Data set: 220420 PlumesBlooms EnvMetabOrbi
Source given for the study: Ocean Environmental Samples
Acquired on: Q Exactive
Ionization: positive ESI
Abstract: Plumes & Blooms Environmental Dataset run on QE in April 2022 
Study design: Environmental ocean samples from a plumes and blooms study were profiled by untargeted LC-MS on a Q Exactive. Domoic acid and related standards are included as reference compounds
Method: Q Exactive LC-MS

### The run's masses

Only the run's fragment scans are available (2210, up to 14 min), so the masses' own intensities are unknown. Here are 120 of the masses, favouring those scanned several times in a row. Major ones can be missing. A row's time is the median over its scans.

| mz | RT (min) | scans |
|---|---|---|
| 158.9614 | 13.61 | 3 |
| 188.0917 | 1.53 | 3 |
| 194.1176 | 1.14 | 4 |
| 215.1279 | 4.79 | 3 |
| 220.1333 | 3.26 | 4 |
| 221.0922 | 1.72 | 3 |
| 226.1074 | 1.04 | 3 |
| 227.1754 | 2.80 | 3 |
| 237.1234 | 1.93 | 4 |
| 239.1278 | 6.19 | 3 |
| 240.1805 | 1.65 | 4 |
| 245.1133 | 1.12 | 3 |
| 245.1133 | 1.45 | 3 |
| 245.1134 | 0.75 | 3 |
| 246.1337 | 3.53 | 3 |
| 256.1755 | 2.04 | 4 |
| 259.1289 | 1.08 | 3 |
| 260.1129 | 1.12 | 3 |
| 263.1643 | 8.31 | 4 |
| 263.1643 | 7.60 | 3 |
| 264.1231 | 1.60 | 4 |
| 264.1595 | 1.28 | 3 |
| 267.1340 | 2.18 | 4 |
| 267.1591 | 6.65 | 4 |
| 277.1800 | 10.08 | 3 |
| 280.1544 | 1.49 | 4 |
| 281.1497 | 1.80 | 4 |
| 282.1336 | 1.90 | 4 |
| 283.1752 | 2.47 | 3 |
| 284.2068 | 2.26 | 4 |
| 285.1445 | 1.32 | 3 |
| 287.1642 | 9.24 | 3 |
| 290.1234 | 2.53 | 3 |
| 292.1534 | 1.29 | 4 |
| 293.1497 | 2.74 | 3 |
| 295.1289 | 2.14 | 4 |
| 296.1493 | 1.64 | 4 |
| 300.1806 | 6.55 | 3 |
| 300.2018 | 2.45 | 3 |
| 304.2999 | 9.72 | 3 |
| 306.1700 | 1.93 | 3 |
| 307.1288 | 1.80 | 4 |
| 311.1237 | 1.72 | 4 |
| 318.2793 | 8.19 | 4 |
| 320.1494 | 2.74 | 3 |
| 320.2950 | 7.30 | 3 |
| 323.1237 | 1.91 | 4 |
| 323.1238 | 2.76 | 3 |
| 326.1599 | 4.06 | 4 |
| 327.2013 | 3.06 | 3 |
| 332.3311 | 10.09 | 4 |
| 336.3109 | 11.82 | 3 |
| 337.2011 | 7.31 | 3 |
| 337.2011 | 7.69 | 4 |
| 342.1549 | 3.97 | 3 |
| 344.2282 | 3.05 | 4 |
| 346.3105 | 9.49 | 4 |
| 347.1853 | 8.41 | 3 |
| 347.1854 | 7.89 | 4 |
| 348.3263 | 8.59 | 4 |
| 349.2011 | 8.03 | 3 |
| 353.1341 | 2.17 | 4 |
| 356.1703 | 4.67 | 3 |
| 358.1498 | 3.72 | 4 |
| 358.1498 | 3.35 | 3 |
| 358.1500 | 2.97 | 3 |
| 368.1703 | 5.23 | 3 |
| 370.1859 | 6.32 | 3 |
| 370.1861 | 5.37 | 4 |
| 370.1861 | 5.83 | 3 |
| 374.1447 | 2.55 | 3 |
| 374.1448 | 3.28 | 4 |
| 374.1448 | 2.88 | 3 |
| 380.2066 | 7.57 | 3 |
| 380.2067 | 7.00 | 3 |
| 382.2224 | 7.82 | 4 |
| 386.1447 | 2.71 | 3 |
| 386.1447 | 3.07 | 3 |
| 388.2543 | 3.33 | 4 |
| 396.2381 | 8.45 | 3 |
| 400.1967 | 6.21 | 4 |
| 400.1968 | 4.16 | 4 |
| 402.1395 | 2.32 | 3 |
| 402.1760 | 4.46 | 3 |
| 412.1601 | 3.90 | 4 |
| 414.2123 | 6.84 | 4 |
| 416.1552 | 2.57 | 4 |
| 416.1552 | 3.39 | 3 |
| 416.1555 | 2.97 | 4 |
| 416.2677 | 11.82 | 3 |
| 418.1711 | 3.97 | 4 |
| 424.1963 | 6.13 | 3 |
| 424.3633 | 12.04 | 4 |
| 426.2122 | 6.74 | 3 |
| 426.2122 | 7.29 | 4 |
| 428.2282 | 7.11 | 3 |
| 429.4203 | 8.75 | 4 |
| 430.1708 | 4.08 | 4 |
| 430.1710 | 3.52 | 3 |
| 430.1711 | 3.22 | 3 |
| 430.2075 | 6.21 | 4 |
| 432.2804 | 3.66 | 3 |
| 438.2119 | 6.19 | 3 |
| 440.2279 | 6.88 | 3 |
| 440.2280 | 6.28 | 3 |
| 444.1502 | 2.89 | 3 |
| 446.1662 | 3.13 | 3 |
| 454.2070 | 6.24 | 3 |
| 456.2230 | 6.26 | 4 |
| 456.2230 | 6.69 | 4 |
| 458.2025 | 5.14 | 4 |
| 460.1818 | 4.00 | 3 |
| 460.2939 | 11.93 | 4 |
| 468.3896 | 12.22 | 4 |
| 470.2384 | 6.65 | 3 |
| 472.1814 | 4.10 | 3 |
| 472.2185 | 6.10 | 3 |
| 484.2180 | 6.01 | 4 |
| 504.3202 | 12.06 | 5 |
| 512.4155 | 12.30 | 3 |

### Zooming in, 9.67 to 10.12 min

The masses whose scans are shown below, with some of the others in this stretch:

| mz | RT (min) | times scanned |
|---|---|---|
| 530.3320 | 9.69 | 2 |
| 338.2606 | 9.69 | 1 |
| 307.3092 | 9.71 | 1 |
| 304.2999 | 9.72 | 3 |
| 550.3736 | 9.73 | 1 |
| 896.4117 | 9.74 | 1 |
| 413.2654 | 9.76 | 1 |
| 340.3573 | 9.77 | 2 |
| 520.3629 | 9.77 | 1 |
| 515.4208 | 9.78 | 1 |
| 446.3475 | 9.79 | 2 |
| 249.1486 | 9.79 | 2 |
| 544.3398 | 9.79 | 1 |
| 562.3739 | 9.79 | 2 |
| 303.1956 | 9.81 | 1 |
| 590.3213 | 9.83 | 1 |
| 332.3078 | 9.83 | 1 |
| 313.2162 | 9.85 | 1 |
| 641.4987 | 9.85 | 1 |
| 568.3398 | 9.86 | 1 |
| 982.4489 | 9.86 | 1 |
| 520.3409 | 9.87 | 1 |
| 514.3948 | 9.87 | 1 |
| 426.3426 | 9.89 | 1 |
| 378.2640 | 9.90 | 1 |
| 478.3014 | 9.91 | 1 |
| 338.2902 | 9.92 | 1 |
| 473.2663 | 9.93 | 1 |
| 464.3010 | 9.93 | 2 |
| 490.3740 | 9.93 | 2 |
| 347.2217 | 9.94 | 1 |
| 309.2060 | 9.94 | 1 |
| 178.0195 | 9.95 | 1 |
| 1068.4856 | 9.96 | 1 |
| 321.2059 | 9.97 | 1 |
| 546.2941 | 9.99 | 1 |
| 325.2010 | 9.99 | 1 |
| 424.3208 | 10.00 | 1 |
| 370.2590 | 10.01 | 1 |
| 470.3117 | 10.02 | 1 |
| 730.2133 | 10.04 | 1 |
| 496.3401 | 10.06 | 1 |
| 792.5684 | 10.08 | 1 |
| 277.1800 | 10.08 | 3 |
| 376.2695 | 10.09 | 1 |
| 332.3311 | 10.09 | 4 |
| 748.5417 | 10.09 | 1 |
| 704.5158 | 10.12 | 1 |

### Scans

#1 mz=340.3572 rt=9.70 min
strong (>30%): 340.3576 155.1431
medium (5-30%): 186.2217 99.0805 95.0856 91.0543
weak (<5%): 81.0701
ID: The ion is C22H46NO+. Confidence 0.99.
Peak assignments: 81.0701: C6H9+ | 95.0856: C7H11+ | 99.0805: C6H11O+ | 155.1431: C10H19O+ | 186.2217: C12H28N+ | 340.3576: C22H46NO+ (precursor)

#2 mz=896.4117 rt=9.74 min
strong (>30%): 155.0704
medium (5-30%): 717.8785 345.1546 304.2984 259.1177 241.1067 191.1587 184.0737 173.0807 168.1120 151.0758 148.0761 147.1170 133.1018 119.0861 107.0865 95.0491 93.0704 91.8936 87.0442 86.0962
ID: Tentatively CC(O)CC(=O)OC(C)CC(=O)OC(C)CC(=O)OC(C)CC(=O)OC(C)CC(=O)OC(C)CC(=O)OC(C)CC(=O)OC(C)CC(=O)OC(C)CC(=O)OC(C)CC(=O)O (C40H62O21, [M+NH4]+). Confidence 0.54.
Peak assignments: 87.0442: C4H7O2+ | 93.0704: C7H9+ | 95.0491: C6H7O+ | 107.0865: C8H11+ | 119.0861: C9H11+ | 133.1018: C10H13+ | 147.1170: C11H15+ | 151.0758: C9H11O2+ | 155.0704: C8H11O3+ | 173.0807: C8H13O4+ | 241.1067: C12H17O5+ | 259.1177: C12H19O6+ | 345.1546: C16H25O8+
Structure candidates for C40H62O21 [M+NH4]+, most likely first: 0.54 CC(O)CC(=O)OC(C)CC(=O)OC(C)CC(=O)OC(C)CC(=O)OC(C)CC(=O)OC(C)CC(=O)OC(C)CC(=O)OC(C)CC(=O)OC(C)CC(=O)OC(C)CC(=O)O | 0.46 something else

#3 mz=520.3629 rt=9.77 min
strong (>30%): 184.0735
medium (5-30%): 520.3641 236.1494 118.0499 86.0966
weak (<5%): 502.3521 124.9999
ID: lyso-DGTS or lyso-DGTA betaine lipid; LDGTS 20:5; C30H49NO6; [M+H]+. Double-bond position and branching are not determined.
Peak assignments: 118.0499: C4H8NO3+ | 236.1494: C10H22NO5+ | 520.3641: C30H50NO6+ (precursor)

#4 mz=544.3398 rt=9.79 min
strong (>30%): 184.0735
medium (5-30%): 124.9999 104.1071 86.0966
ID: Lipid: LPC 20:4 (C28H50NO7P, [M+H]+).
Peak assignments: 86.0966: C5H12N+ | 104.1071: C5H14NO+ | 124.9999: C2H6O4P+ | 184.0735: C5H15NO4P+

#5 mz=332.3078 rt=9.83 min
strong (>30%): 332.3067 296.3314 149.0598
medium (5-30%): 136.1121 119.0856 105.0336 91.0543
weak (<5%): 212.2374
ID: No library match. No formula scored well. Precursor loses HCl to 296.3314. Fragments with one fitting formula: 136.1121 C9H14N+, 119.0856 C9H11+, 91.0543 C7H7+.

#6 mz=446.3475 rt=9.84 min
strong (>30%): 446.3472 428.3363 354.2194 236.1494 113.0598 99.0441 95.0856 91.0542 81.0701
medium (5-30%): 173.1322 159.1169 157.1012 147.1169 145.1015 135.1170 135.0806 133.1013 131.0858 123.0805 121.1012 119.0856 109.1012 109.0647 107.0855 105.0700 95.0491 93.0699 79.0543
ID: Best ion formula, uncertain: C24H48NO6+. Confidence 0.66.
Peak assignments: 79.0543: C6H7+ | 81.0701: C6H9+ | 91.0542: C7H7+ | 93.0699: C7H9+ | 95.0491: C6H7O+ | 95.0856: C7H11+ | 99.0441: C5H7O2+ | 105.0700: C8H9+ | 107.0855: C8H11+ | 109.0647: C7H9O+ | 109.1012: C8H13+ | 113.0598: C6H9O2+ | 119.0856: C9H11+ | 121.1012: C9H13+ | 123.0805: C8H11O+ | 131.0858: C10H11+ | 133.1013: C10H13+ | 135.0806: C9H11O+ | 135.1170: C10H15+ | 145.1015: C11H13+ | 147.1169: C11H15+ | 157.1012: C12H13+ | 159.1169: C12H15+ | 173.1322: C13H17+ | 236.1494: C10H22NO5+ | 428.3363: C24H46NO5+ loss of H2O | 446.3472: C24H48NO6+ (precursor)

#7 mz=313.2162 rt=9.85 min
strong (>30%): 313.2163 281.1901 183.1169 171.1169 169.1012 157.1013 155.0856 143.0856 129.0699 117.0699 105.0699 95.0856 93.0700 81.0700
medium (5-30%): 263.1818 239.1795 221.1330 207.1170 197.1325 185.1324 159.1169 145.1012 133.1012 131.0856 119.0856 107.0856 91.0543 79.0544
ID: The ion is C21H29O2+. Confidence 1.00.
Peak assignments: 79.0544: C6H7+ | 81.0700: C6H9+ | 91.0543: C7H7+ | 93.0700: C7H9+ | 95.0856: C7H11+ | 105.0699: C8H9+ | 107.0856: C8H11+ | 117.0699: C9H9+ | 119.0856: C9H11+ | 129.0699: C10H9+ | 131.0856: C10H11+ | 133.1012: C10H13+ | 143.0856: C11H11+ | 145.1012: C11H13+ | 155.0856: C12H11+ | 157.1013: C12H13+ | 159.1169: C12H15+ | 169.1012: C13H13+ | 171.1169: C13H15+ | 183.1169: C14H15+ | 185.1324: C14H17+ | 197.1325: C15H17+ | 239.1795: C18H23+ loss of C3H6O2 | 281.1901: C20H25O+ loss of CH4O | 313.2163: C21H29O2+ (precursor)

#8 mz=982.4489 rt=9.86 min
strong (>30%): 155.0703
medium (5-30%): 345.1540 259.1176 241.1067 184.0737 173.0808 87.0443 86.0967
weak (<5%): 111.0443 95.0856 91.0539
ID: Ion C44H72NO23+, likely [M+NH4]+ of C44H68O23; structure open. Confidence 0.85.
Peak assignments: 87.0443: C4H7O2+ | 155.0703: C8H11O3+ | 173.0808: C8H13O4+ | 241.1067: C12H17O5+ | 259.1176: C12H19O6+ | 345.1540: C16H25O8+
Structure candidates for C44H68O23 [M+NH4]+, most likely first: 0.20 CC(O)CC(=O)OC(C)CC(=O)OC(C)CC(=O)OC(C)CC(=O)OC(C)CC(=O)OC(C)CC(=O)OC(C)CC(=O)OC(C)CC(=O)OC(C)CC(=O)OC(C)CC(=O)OC(C)CC(=O)O (in silico) | 0.80 something else

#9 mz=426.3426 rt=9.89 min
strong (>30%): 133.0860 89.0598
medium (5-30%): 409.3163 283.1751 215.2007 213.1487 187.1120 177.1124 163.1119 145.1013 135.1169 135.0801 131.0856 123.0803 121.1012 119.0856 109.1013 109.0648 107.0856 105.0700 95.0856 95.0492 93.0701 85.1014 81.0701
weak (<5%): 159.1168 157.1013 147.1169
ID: Ion C21H48NO7+, likely [M+NH4]+ of C21H44O7; structure open. Confidence 0.96. Class: Organooxygen compounds.
Peak assignments: 81.0701: C6H9+ | 85.1014: C6H13+ | 89.0598: C4H9O2+ | 93.0701: C7H9+ | 95.0492: C6H7O+ | 95.0856: C7H11+ | 105.0700: C8H9+ | 107.0856: C8H11+ | 109.0648: C7H9O+ | 109.1013: C8H13+ | 119.0856: C9H11+ | 121.1012: C9H13+ | 123.0803: C8H11O+ | 131.0856: C10H11+ | 133.0860: C6H13O3+ | 135.0801: C9H11O+ | 135.1169: C10H15+ | 145.1013: C11H13+ | 147.1169: C11H15+ | 157.1013: C12H13+ | 159.1168: C12H15+ | 163.1119: C11H15O+ | 177.1124: C8H17O4+ | 187.1120: C13H15O+ | 213.1487: C12H21O3+ | 215.2007: C13H27O2+ | 283.1751: C12H27O7+ | 409.3163: C21H45O7+ loss of NH3
Structure candidates for C21H44O7 [M+NH4]+, most likely first: 0.49 CCCCCCCCCOCCOCCOCCOCCOCCOCCO | 0.51 something else

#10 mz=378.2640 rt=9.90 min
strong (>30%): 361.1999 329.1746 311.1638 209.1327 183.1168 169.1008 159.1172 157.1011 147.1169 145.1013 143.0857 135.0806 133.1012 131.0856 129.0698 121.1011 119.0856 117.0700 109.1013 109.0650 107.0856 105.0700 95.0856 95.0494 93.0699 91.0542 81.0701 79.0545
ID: The ion is C22H36NO4+. Confidence 1.00.
Peak assignments: 79.0545: C6H7+ | 81.0701: C6H9+ | 91.0542: C7H7+ | 93.0699: C7H9+ | 95.0494: C6H7O+ | 95.0856: C7H11+ | 105.0700: C8H9+ | 107.0856: C8H11+ | 109.0650: C7H9O+ | 109.1013: C8H13+ | 117.0700: C9H9+ | 119.0856: C9H11+ | 121.1011: C9H13+ | 129.0698: C10H9+ | 131.0856: C10H11+ | 133.1012: C10H13+ | 135.0806: C9H11O+ | 143.0857: C11H11+ | 145.1013: C11H13+ | 147.1169: C11H15+ | 157.1011: C12H13+ | 159.1172: C12H15+ | 169.1008: C13H13+ | 183.1168: C14H15+

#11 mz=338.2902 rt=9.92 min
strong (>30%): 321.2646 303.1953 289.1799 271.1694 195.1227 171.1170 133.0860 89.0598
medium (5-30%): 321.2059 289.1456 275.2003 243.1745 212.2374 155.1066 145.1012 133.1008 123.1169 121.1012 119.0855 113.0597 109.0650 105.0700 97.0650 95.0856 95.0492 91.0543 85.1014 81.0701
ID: The ion is C17H40NO5+. Confidence 0.99. Class: Organooxygen compounds.
Peak assignments: 81.0701: C6H9+ | 85.1014: C6H13+ | 91.0543: C7H7+ | 95.0492: C6H7O+ | 95.0856: C7H11+ | 97.0650: C6H9O+ | 105.0700: C8H9+ | 109.0650: C7H9O+ | 113.0597: C6H9O2+ | 119.0855: C9H11+ | 121.1012: C9H13+ | 123.1169: C9H15+ | 133.1008: C10H13+ | 145.1012: C11H13+ | 155.1066: C9H15O2+ | 195.1227: C8H19O5+ | 212.2374: C14H30N+ | 321.2646: C17H37O5+ loss of NH3

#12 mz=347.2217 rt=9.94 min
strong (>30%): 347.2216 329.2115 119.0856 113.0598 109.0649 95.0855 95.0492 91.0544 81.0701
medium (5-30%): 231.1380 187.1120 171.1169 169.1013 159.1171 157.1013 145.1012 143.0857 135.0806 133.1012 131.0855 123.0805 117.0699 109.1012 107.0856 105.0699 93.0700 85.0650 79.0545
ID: Ion C21H31O4+, likely [M+H]+ of C21H30O4; structure open. Confidence 0.87.
Peak assignments: 79.0545: C6H7+ | 81.0701: C6H9+ | 85.0650: C5H9O+ | 91.0544: C7H7+ | 93.0700: C7H9+ | 95.0492: C6H7O+ | 95.0855: C7H11+ | 105.0699: C8H9+ | 107.0856: C8H11+ | 109.0649: C7H9O+ | 109.1012: C8H13+ | 113.0598: C6H9O2+ | 117.0699: C9H9+ | 119.0856: C9H11+ | 123.0805: C8H11O+ | 131.0855: C10H11+ | 133.1012: C10H13+ | 135.0806: C9H11O+ | 143.0857: C11H11+ | 145.1012: C11H13+ | 157.1013: C12H13+ | 159.1171: C12H15+ | 169.1013: C13H13+ | 171.1169: C13H15+ | 187.1120: C13H15O+ | 231.1380: C15H19O2+ | 329.2115: C21H29O3+ loss of H2O | 347.2216: C21H31O4+ (precursor)

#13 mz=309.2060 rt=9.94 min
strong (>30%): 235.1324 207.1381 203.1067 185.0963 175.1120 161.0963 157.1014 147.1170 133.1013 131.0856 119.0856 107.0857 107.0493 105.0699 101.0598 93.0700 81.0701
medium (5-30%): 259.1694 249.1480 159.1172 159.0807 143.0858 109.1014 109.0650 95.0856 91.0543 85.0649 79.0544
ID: The ion is C18H29O4+. Confidence 1.00.
Peak assignments: 79.0544: C6H7+ | 81.0701: C6H9+ | 85.0649: C5H9O+ | 91.0543: C7H7+ | 93.0700: C7H9+ | 95.0856: C7H11+ | 101.0598: C5H9O2+ | 105.0699: C8H9+ | 107.0493: C7H7O+ | 107.0857: C8H11+ | 109.0650: C7H9O+ | 109.1014: C8H13+ | 119.0856: C9H11+ | 131.0856: C10H11+ | 133.1013: C10H13+ | 143.0858: C11H11+ | 147.1170: C11H15+ | 157.1014: C12H13+ | 159.0807: C11H11O+ | 159.1172: C12H15+ | 161.0963: C11H13O+ | 175.1120: C12H15O+ | 207.1381: C13H19O2+ | 235.1324: C14H19O3+ loss of C4H10O | 249.1480: C15H21O3+ loss of C3H8O | 259.1694: C17H23O2+

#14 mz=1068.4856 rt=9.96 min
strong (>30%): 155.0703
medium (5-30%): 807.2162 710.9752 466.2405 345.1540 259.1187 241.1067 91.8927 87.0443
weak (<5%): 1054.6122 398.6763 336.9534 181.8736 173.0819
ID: Ion C48H78NO25+, likely [M+NH4]+ of C48H74O25; structure open. Confidence 0.87. Class: Carboxylic acids and derivatives.
Peak assignments: 87.0443: C4H7O2+ | 155.0703: C8H11O3+ | 173.0819: C8H13O4+ | 241.1067: C12H17O5+ | 259.1187: C12H19O6+ | 345.1540: C16H25O8+
Structure candidates for C48H74O25 [M+NH4]+, most likely first: 0.21 CC(O)CC(=O)OC(C)CC(=O)OC(C)CC(=O)OC(C)CC(=O)OC(C)CC(=O)OC(C)CC(=O)OC(C)CC(=O)OC(C)CC(=O)OC(C)CC(=O)OC(C)CC(=O)OC(C)CC(=O)OC(C)CC(=O)O (in silico) | 0.79 something else

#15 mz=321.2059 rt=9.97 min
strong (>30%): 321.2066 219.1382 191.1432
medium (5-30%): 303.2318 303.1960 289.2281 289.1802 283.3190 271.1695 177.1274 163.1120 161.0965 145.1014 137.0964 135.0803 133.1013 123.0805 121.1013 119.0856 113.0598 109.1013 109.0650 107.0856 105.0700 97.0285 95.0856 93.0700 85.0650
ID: The ion is C19H29O4+. Confidence 1.00.
Peak assignments: 85.0650: C5H9O+ | 93.0700: C7H9+ | 95.0856: C7H11+ | 97.0285: C5H5O2+ | 105.0700: C8H9+ | 107.0856: C8H11+ | 109.0650: C7H9O+ | 109.1013: C8H13+ | 113.0598: C6H9O2+ | 119.0856: C9H11+ | 121.1013: C9H13+ | 123.0805: C8H11O+ | 133.1013: C10H13+ | 135.0803: C9H11O+ | 137.0964: C9H13O+ | 145.1014: C11H13+ | 161.0965: C11H13O+ | 163.1120: C11H15O+ | 177.1274: C12H17O+ | 191.1432: C13H19O+ | 219.1382: C14H19O2+ | 271.1695: C18H23O2+ | 289.1802: C18H25O3+ loss of CH4O | 303.1960: C19H27O3+ loss of H2O | 321.2066: C19H29O4+ (precursor)

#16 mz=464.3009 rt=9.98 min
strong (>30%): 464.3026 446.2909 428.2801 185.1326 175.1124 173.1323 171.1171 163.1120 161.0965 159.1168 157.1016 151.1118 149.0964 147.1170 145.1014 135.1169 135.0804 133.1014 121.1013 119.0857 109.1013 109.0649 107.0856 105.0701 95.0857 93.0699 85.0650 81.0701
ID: The ion is C26H42NO6+. Confidence 1.00.
Peak assignments: 81.0701: C6H9+ | 85.0650: C5H9O+ | 93.0699: C7H9+ | 95.0857: C7H11+ | 105.0701: C8H9+ | 107.0856: C8H11+ | 109.0649: C7H9O+ | 109.1013: C8H13+ | 119.0857: C9H11+ | 121.1013: C9H13+ | 133.1014: C10H13+ | 135.0804: C9H11O+ | 135.1169: C10H15+ | 145.1014: C11H13+ | 147.1170: C11H15+ | 149.0964: C10H13O+ | 151.1118: C10H15O+ | 157.1016: C12H13+ | 159.1168: C12H15+ | 161.0965: C11H13O+ | 163.1120: C11H15O+ | 171.1171: C13H15+ | 173.1323: C13H17+ | 175.1124: C12H15O+ | 185.1326: C14H17+ | 428.2801: C26H38NO4+ loss of 2 H2O | 446.2909: C26H40NO5+ loss of H2O | 464.3026: C26H42NO6+ (precursor)

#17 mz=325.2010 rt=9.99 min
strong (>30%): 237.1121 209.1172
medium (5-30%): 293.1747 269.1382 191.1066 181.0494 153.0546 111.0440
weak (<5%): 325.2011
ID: Best ion formula, uncertain: C18H29O5+. Confidence 0.84.
Peak assignments: 111.0440: C6H7O2+ | 153.0546: C8H9O3+ | 181.0494: C9H9O4+ | 191.1066: C12H15O2+ | 209.1172: C12H17O3+ | 237.1121: C13H17O4+ loss of C5H12O | 269.1382: C14H21O5+ loss of C4H8 | 293.1747: C17H25O4+ loss of CH4O | 325.2011: C18H29O5+ (precursor)

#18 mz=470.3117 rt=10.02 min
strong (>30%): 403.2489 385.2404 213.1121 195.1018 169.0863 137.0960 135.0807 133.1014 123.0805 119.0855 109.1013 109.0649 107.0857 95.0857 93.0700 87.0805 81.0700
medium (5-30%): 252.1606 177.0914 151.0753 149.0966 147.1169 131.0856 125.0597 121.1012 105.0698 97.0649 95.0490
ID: The ion is C25H44NO7+. Confidence 0.97.
Peak assignments: 81.0700: C6H9+ | 87.0805: C5H11O+ | 93.0700: C7H9+ | 95.0490: C6H7O+ | 95.0857: C7H11+ | 97.0649: C6H9O+ | 105.0698: C8H9+ | 107.0857: C8H11+ | 109.0649: C7H9O+ | 109.1013: C8H13+ | 119.0855: C9H11+ | 121.1012: C9H13+ | 123.0805: C8H11O+ | 125.0597: C7H9O2+ | 131.0856: C10H11+ | 133.1014: C10H13+ | 135.0807: C9H11O+ | 137.0960: C9H13O+ | 147.1169: C11H15+ | 149.0966: C10H13O+ | 151.0753: C9H11O2+ | 169.0863: C9H13O3+ | 177.0914: C11H13O2+ | 195.1018: C11H15O3+ | 213.1121: C11H17O4+ | 252.1606: C14H22NO3+ | 403.2489: C24H35O5+

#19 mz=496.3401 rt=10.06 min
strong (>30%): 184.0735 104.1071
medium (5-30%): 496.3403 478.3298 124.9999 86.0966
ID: lysophosphatidylcholine; LPC 16:0; C24H50NO7P; [M+H]+. Branching and the place of the chain on the backbone are not determined.
Peak assignments: 86.0966: C5H12N+ | 104.1071: C5H14NO+ | 124.9999: C2H6O4P+ | 184.0735: C5H15NO4P+ | 478.3298: C24H49NO6P+ loss of H2O | 496.3403: C24H51NO7P+ (precursor)

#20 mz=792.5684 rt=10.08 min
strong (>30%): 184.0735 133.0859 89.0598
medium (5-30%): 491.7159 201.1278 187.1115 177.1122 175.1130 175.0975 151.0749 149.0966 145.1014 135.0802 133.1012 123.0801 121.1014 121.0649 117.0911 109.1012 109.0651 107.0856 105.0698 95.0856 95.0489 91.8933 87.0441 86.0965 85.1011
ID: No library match. No formula scored well. Fragments with one fitting formula: 149.0966 C10H13O+, 145.1014 C11H13+, 135.0802 C9H11O+, 133.1012 C10H13+, 133.0859 C6H13O3+, 123.0801 C8H11O+, 121.1014 C9H13+, 121.0649 C8H9O+, 117.0911 C6H13O2+, 109.1012 C8H13+, 109.0651 C7H9O+, 107.0856 C8H11+, 105.0698 C8H9+, 95.0856 C7H11+, 95.0489 C6H7O+, 89.0598 C4H9O2+, 87.0441 C4H7O2+, 86.0965 C5H12N+, 85.1011 C6H13+. Commonly read as 133.0859 (polyethylene glycol unit), 89.0598 (polyethylene glycol unit), though other structures fit.

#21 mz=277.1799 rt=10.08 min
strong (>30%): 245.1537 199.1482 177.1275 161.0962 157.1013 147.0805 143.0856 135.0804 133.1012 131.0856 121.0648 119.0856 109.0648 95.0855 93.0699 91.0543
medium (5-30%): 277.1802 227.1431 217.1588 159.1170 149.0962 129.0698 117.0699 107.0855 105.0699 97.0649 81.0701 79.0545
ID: The ion is C17H25O3+. Confidence 1.00.
Peak assignments: 79.0545: C6H7+ | 81.0701: C6H9+ | 91.0543: C7H7+ | 93.0699: C7H9+ | 95.0855: C7H11+ | 97.0649: C6H9O+ | 105.0699: C8H9+ | 107.0855: C8H11+ | 109.0648: C7H9O+ | 117.0699: C9H9+ | 119.0856: C9H11+ | 121.0648: C8H9O+ | 129.0698: C10H9+ | 131.0856: C10H11+ | 133.1012: C10H13+ | 135.0804: C9H11O+ | 143.0856: C11H11+ | 147.0805: C10H11O+ | 149.0962: C10H13O+ | 157.1013: C12H13+ | 159.1170: C12H15+ | 161.0962: C11H13O+ | 177.1275: C12H17O+ | 199.1482: C15H19+ loss of C2H6O3 | 217.1588: C15H21O+ loss of C2H4O2 | 227.1431: C16H19O+ | 245.1537: C16H21O2+ loss of CH4O | 277.1802: C17H25O3+ (precursor)

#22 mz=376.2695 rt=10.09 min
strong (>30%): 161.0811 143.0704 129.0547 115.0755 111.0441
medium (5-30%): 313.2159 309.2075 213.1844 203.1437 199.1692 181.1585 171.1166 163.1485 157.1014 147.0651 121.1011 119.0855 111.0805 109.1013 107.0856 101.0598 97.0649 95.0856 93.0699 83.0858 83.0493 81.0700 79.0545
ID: Ion C19H38NO6+, likely [M+NH4]+ of C19H34O6; structure open. Confidence 0.97.
Peak assignments: 79.0545: C6H7+ | 81.0700: C6H9+ | 83.0493: C5H7O+ | 83.0858: C6H11+ | 93.0699: C7H9+ | 95.0856: C7H11+ | 97.0649: C6H9O+ | 101.0598: C5H9O2+ | 107.0856: C8H11+ | 109.1013: C8H13+ | 111.0441: C6H7O2+ | 111.0805: C7H11O+ | 115.0755: C6H11O2+ | 119.0855: C9H11+ | 121.1011: C9H13+ | 129.0547: C6H9O3+ | 143.0704: C7H11O3+ | 147.0651: C6H11O4+ | 157.1014: C12H13+ | 161.0811: C7H13O4+ | 163.1485: C12H19+ | 171.1166: C13H15+ | 181.1585: C12H21O+ | 199.1692: C12H23O2+ | 203.1437: C14H19O+ | 213.1844: C13H25O2+

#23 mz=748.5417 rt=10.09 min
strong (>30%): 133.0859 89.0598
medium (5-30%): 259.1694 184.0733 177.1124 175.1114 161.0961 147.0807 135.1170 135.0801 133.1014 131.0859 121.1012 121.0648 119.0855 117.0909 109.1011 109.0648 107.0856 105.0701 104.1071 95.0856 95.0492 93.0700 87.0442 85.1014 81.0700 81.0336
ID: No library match. No formula scored well. Fragments with one fitting formula: 135.1170 C10H15+, 135.0801 C9H11O+, 133.1014 C10H13+, 133.0859 C6H13O3+, 131.0859 C10H11+, 121.1012 C9H13+, 121.0648 C8H9O+, 119.0855 C9H11+, 117.0909 C6H13O2+, 109.1011 C8H13+, 109.0648 C7H9O+, 107.0856 C8H11+, 105.0701 C8H9+, 104.1071 C5H14NO+, 95.0856 C7H11+, 95.0492 C6H7O+, 93.0700 C7H9+, 89.0598 C4H9O2+, 87.0442 C4H7O2+, 85.1014 C6H13+, 81.0700 C6H9+, 81.0336 C5H5O+. Commonly read as 133.0859 (polyethylene glycol unit), 89.0598 (polyethylene glycol unit), though other structures fit.

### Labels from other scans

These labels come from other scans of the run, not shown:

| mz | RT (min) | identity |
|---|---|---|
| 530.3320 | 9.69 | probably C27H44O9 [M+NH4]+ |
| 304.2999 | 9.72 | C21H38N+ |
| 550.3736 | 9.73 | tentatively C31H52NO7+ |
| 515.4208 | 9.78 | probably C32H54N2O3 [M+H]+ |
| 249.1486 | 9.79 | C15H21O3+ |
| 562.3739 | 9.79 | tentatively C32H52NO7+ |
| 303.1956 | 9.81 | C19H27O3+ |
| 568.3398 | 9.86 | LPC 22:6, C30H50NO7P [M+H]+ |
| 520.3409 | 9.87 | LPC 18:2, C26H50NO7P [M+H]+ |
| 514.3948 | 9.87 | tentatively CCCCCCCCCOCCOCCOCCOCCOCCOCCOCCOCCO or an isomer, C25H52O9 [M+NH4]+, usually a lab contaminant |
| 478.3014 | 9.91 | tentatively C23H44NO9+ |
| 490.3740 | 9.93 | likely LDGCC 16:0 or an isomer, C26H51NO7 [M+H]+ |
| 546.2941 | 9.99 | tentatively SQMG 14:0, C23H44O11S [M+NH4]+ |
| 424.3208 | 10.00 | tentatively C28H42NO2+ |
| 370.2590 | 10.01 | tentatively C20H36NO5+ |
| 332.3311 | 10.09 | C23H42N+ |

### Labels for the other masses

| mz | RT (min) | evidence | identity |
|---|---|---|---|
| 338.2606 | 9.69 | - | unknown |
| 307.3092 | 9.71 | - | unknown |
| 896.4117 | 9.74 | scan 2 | tentatively CC(O)CC(=O)OC(C)CC(=O)OC(C)CC(=O)OC(C)CC(=O)OC(C)CC(=O)OC(C)CC(=O)OC(C)CC(=O)OC(C)CC(=O)OC(C)CC(=O)OC(C)CC(=O)O, C40H62O21 [M+NH4]+ |
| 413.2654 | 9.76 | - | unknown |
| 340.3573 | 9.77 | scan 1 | C22H46NO+ |
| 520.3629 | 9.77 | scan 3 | LDGTS 20:5, C30H49NO6 [M+H]+ |
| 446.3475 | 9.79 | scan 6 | tentatively C24H48NO6+ |
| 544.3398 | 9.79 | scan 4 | LPC 20:4, C28H50NO7P [M+H]+ |
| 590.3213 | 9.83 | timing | probably [M+Na]+ of the molecule that gives 568.3398 (LPC 22:6) |
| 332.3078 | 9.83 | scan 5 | unknown |
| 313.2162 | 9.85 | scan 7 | C21H29O2+ |
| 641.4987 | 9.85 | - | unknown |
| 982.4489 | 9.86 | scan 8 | probably C44H68O23 [M+NH4]+ |
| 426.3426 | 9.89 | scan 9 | probably C21H44O7 [M+NH4]+ |
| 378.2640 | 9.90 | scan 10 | C22H36NO4+ |
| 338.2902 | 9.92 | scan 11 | C17H40NO5+ |
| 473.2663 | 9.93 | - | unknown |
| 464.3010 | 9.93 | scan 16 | C26H42NO6+ |
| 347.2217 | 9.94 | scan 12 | probably C21H30O4 [M+H]+ |
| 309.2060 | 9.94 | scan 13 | C18H29O4+ |
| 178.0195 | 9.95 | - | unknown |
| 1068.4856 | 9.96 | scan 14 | probably C48H74O25 [M+NH4]+ |
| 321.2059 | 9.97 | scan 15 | C19H29O4+ |
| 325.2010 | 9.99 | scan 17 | tentatively C18H29O5+ |
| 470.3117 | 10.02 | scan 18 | C25H44NO7+ |
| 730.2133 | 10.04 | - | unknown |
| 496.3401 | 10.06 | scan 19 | LPC 16:0, C24H50NO7P [M+H]+ |
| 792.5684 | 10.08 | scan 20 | unknown |
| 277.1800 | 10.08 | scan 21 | C17H25O3+ |
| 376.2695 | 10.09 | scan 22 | probably C19H34O6 [M+NH4]+ |
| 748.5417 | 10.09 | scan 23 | unknown |
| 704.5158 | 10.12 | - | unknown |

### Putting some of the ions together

- At 9.86 min, 2 masses probably come from one molecule, LPC 22:6 (C30H50NO7P): 568.3398 [M+H]+ and 590.3213 [M+Na]+.